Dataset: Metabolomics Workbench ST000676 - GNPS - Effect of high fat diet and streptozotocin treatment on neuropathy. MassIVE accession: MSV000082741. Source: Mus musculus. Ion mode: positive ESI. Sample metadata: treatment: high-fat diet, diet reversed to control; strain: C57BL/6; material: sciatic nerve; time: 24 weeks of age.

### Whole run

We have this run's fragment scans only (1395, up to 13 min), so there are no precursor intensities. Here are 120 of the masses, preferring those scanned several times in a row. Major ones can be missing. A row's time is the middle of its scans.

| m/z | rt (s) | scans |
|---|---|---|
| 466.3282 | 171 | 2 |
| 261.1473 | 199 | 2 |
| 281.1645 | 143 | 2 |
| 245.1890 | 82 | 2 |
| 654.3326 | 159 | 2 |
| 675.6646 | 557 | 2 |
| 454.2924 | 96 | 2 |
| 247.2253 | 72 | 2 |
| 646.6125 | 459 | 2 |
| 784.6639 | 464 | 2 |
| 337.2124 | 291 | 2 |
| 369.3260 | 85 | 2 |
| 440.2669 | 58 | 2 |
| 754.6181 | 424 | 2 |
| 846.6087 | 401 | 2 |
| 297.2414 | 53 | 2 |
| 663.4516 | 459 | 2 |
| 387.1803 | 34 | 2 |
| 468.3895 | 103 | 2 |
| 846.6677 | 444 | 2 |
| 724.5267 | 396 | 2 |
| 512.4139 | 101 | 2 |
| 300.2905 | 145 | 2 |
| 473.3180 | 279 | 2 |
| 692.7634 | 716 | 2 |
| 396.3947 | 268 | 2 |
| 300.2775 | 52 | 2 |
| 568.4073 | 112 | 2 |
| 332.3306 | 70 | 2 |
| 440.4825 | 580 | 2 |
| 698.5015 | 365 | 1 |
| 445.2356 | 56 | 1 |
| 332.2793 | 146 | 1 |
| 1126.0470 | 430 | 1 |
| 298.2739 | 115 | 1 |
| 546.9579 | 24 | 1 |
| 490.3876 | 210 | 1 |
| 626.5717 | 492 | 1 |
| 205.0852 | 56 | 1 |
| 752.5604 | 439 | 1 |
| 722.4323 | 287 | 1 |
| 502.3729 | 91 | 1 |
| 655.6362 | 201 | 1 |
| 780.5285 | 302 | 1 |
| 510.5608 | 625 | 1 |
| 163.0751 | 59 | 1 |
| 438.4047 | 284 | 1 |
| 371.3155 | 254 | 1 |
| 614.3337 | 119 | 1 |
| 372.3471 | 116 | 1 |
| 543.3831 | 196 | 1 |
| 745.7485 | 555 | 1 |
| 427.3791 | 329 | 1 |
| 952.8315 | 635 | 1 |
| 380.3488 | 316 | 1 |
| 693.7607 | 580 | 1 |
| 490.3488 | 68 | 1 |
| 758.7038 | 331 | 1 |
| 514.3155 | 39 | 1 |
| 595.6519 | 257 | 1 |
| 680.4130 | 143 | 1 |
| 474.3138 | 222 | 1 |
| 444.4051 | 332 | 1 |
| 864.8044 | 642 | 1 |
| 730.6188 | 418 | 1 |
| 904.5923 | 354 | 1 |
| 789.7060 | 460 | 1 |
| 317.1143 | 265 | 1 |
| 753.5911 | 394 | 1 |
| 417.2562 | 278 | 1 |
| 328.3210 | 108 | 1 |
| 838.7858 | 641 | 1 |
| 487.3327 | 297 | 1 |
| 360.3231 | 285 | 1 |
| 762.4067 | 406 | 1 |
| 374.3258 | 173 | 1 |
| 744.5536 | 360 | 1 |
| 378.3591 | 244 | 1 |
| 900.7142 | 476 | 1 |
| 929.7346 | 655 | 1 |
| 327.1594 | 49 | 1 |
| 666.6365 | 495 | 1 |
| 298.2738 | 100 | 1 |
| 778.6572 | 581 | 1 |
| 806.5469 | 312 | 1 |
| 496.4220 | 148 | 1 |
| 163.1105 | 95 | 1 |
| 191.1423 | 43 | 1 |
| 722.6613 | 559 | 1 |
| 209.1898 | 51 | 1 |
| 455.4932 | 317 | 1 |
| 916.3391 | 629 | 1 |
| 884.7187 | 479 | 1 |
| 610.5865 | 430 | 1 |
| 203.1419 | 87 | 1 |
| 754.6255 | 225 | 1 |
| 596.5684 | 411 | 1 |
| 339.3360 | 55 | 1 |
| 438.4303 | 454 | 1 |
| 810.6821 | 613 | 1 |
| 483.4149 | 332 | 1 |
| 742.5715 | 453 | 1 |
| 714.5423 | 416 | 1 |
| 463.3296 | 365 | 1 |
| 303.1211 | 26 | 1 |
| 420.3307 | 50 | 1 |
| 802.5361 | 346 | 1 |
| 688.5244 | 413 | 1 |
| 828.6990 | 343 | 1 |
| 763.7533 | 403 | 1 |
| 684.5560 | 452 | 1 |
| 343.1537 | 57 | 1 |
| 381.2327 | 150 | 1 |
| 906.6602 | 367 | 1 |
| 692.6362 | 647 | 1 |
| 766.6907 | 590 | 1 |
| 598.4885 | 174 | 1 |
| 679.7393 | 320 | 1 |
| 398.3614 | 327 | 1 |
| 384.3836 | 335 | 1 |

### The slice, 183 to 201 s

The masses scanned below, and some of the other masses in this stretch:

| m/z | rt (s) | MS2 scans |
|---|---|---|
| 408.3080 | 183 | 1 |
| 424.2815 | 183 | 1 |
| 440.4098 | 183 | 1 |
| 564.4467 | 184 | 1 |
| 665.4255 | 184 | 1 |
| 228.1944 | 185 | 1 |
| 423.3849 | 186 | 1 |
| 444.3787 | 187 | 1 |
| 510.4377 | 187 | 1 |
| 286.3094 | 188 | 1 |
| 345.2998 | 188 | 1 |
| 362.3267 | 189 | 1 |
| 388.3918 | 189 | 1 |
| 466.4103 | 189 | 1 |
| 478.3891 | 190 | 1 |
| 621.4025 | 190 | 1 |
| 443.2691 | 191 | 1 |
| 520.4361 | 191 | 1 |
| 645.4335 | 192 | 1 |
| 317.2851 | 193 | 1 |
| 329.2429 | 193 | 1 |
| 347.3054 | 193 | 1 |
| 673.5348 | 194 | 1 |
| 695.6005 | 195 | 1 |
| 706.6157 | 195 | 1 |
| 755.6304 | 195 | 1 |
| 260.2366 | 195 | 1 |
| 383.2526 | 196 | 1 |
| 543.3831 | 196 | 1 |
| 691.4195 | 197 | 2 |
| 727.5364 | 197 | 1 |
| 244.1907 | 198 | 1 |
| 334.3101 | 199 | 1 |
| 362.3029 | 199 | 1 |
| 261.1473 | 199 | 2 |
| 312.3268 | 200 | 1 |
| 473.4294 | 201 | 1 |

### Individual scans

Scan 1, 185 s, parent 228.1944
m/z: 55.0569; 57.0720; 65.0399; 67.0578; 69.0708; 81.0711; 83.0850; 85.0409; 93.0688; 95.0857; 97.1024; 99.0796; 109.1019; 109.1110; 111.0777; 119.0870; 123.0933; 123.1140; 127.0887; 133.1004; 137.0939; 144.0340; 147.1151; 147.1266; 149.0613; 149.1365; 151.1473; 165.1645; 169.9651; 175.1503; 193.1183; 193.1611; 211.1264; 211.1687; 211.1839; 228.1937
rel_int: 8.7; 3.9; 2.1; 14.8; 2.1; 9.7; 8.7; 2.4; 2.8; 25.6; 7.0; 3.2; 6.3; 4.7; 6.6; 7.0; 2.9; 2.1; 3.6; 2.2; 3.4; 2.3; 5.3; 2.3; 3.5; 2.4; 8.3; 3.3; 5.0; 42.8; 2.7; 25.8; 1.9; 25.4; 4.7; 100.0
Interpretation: Losses from the precursor: NH3 to 211.1687. Small ions: 151.1473 C11H19+, 95.0857 C7H11+, 83.0850 C6H11+.

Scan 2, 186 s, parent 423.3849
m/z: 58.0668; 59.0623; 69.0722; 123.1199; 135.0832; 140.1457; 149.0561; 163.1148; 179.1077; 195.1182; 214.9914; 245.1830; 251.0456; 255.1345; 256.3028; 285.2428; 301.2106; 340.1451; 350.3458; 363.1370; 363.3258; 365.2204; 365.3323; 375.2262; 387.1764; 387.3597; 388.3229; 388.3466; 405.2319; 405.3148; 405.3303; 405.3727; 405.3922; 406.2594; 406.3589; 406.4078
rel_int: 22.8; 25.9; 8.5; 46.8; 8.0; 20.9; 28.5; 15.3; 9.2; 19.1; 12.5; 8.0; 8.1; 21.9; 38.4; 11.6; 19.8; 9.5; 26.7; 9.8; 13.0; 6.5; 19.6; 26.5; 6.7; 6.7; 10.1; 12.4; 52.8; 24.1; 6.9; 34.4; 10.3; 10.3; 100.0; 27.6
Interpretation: Losses from the precursor: NH3 to 406.3589, H2O to 405.3727, H2O + NH3 to 388.3466.

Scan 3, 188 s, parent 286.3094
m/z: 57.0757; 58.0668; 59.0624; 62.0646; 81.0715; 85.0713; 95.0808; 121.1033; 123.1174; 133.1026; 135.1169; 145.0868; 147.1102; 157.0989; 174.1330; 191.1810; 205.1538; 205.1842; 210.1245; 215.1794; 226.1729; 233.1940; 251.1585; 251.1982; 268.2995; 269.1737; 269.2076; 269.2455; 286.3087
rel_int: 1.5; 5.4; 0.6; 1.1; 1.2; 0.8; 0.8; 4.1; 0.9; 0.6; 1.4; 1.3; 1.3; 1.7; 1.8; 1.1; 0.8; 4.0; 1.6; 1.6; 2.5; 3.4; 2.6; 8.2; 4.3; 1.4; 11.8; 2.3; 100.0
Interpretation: Losses from the precursor: H2O to 268.2995.

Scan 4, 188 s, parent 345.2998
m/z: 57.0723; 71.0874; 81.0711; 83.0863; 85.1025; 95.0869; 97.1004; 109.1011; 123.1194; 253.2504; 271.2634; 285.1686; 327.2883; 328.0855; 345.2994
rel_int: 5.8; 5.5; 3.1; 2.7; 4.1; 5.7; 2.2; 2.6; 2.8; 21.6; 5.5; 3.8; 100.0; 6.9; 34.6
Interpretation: Tentatively the lipid MG 17:0 (C20H40O4, [M+H]+). A better scan would help confirm this. Confidence 0.59.
Peaks: 345.2994 precursor; 327.2883 C20H39O3+ (H2O lost); 271.2634 C17H35O2+ (C3H6O2 lost)

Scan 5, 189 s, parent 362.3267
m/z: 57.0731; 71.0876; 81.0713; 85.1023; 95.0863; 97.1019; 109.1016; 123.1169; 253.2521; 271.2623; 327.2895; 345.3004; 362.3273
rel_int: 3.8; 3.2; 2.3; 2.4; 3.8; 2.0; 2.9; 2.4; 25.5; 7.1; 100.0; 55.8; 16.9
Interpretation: Comes out with scan 4, and the two masses fit one molecule, C20H40O4, as [M+H]+ there and [M+NH4]+ here. Likely the lipid MG 17:0 (C20H40O4, [M+NH4]+). Confidence 0.83.
Peaks: 362.3273 precursor; 345.3004 C20H41O4+ (NH3 lost); 327.2895 C20H39O3+ (H2O + NH3 lost); 271.2623 C17H35O2+ (C3H9NO2 lost); 253.2521 C17H33O+

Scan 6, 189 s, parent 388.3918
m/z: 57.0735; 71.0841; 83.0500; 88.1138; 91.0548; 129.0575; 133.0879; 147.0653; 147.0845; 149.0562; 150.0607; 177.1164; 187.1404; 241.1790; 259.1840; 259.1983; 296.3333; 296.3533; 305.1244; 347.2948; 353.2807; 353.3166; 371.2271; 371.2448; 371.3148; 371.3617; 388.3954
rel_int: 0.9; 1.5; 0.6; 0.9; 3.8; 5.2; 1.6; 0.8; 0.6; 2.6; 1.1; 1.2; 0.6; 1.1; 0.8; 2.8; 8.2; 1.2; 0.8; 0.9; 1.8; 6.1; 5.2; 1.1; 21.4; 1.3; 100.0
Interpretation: The ion is C27H50N+.

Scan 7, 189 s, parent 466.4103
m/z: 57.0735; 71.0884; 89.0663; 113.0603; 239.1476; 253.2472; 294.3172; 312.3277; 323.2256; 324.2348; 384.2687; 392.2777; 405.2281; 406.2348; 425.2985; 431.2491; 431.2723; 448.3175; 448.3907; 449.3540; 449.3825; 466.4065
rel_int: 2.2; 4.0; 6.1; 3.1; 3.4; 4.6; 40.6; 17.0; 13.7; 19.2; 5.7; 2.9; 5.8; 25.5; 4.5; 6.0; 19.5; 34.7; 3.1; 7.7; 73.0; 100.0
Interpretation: Tentatively CCCCCCCCCCCCCCCOCCOCCOCCOCCOCCO or a related isomer (C25H52O6, [M+NH4]+).

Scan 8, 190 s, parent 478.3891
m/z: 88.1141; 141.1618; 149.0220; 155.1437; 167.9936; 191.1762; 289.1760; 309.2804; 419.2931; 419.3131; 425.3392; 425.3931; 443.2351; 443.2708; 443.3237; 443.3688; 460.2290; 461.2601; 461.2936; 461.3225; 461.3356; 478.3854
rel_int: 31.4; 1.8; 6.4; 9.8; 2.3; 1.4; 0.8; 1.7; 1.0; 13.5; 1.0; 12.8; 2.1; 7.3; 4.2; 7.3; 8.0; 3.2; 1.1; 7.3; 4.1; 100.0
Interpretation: Best ion formula, uncertain: C29H52NO4+. A better scan would help confirm this.

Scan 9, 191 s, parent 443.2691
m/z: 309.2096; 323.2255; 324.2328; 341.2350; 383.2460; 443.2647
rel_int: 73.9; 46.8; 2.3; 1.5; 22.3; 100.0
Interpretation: Tentative formulas, best first: C29H35N2O2+, score 0.77. If right, neutral C29H34N2O2, [M+H]+.

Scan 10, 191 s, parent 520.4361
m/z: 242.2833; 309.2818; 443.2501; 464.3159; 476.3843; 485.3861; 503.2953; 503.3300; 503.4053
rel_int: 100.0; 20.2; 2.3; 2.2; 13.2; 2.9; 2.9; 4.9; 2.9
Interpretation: Tentative formulas, best first: C32H58NO4+, score 0.46.

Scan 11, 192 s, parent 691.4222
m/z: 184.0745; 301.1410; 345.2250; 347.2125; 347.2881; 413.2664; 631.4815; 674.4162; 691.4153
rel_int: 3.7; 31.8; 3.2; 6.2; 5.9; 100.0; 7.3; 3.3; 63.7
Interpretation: Best ion formula, uncertain: C40H60NaO8+. Confidence 0.65.
Peaks: 691.4153 precursor; 301.1410 C16H22NaO4+

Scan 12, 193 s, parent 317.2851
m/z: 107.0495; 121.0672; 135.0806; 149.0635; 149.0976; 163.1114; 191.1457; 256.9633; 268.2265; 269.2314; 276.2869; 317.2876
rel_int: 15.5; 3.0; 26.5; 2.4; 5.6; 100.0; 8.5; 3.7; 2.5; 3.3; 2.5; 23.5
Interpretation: Tentative formulas, best first: C22H37O+, score 0.54. If C22H37O+: peaks explained: 163.1114 C11H15O+, 135.0806 C9H11O+, 107.0495 C7H7O+.

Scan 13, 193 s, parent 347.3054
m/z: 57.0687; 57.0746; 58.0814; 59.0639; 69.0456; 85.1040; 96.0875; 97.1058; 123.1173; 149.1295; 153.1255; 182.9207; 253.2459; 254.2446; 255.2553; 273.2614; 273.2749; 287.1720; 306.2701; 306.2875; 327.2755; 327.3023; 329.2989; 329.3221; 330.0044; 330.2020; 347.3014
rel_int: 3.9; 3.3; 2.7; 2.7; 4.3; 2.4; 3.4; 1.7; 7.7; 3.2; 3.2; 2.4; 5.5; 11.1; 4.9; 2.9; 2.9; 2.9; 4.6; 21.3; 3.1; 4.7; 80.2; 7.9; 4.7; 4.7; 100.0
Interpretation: Small ions: 123.1173 C9H15+, 69.0456 C3H5N2+.

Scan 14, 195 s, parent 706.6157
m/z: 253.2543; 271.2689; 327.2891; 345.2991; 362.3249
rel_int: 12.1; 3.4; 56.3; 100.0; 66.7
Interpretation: Tentative formulas, best first: C40H84NO8+, score 0.13.

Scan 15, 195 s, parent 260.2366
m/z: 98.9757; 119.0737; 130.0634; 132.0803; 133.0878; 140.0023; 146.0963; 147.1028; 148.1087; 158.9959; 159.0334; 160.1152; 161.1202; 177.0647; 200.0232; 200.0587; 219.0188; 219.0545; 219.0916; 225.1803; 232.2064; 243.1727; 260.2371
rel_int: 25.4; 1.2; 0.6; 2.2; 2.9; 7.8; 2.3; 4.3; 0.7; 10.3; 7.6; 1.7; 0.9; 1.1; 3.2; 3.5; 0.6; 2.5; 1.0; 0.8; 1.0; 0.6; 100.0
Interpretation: Small ions: 146.0963 C10H12N+, 132.0803 C9H10N+.

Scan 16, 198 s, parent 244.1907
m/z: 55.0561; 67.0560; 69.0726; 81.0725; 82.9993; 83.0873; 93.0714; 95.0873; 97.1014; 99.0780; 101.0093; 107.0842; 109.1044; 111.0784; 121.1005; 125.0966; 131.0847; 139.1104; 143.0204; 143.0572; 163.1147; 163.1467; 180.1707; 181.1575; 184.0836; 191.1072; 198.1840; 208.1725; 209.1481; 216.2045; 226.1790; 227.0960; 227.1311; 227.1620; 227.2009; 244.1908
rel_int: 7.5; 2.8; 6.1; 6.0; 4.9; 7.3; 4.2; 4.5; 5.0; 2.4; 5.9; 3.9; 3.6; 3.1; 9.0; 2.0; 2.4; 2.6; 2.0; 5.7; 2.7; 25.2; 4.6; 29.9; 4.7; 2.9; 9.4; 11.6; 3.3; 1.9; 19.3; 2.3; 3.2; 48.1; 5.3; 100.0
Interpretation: The ion is C13H26NO3+. A better scan would help confirm this.

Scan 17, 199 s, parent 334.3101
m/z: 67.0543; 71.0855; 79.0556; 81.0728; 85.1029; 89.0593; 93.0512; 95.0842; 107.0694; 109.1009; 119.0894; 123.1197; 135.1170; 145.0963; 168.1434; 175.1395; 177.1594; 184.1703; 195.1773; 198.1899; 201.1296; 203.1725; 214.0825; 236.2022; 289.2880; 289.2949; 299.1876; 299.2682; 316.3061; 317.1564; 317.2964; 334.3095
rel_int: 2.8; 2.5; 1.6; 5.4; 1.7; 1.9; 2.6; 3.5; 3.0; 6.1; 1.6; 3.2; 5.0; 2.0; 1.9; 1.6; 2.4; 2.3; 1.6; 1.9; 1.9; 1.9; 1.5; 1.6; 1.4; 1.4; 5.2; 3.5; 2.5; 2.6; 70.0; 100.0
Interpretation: The ion is C22H40NO+. A better scan would help confirm this.

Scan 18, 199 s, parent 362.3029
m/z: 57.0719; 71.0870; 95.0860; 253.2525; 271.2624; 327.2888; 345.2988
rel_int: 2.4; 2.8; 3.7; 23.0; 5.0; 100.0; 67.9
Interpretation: Best ion formula, uncertain: C21H41NNaO2+. Another ion of the same compound would help confirm this. Confidence 0.73.
Peaks: 271.2624 C17H35O2+ (C4H6NNa lost); 253.2525 C17H33O+

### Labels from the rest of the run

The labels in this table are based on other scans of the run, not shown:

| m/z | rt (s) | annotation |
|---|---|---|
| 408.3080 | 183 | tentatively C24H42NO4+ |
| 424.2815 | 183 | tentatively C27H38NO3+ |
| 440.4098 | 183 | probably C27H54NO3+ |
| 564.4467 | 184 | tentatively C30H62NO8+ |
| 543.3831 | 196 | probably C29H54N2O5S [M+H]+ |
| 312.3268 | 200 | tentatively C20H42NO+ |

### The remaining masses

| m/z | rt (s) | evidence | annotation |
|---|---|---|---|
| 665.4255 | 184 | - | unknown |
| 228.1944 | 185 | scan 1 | unknown |
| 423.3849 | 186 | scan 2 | unknown |
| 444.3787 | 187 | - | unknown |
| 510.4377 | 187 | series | likely a PEG-type polymer or detergent, one of a series 44.026 Da apart in neutral mass |
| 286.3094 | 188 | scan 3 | unknown |
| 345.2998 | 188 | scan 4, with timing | probably [M+H]+ of the molecule that gives 362.3267 (likely MG 17:0) |
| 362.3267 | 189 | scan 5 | likely MG 17:0, C20H40O4 [M+NH4]+ |
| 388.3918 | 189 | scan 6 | probably C27H50N+ |
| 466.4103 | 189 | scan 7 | tentatively CCCCCCCCCCCCCCCOCCOCCOCCOCCOCCO or an isomer, C25H52O6 [M+NH4]+, usually a lab contaminant |
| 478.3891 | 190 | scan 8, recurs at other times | tentatively C29H52NO4+ (perhaps background, or a peak's tail) |
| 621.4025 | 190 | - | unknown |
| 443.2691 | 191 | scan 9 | unknown |
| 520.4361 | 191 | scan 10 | unknown |
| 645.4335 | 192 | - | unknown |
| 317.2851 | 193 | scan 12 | unknown |
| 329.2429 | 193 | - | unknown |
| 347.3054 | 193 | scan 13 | unknown |
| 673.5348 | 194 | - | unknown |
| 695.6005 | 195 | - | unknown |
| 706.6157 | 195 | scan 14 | unknown |
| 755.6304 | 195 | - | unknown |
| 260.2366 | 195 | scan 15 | unknown |
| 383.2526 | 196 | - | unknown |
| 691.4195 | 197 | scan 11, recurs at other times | tentatively C40H60NaO8+ (perhaps background, or a peak's tail) |
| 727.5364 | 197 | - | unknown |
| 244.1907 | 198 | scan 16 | probably C13H26NO3+ |
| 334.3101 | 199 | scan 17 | probably C22H40NO+ |
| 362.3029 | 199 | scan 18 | tentatively C21H41NNaO2+ |
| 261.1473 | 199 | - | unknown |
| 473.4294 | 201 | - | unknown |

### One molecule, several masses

- At 189 s, 2 masses probably come from one molecule, likely MG 17:0 (C20H40O4): 362.3267 [M+NH4]+ and 345.2998 [M+H]+.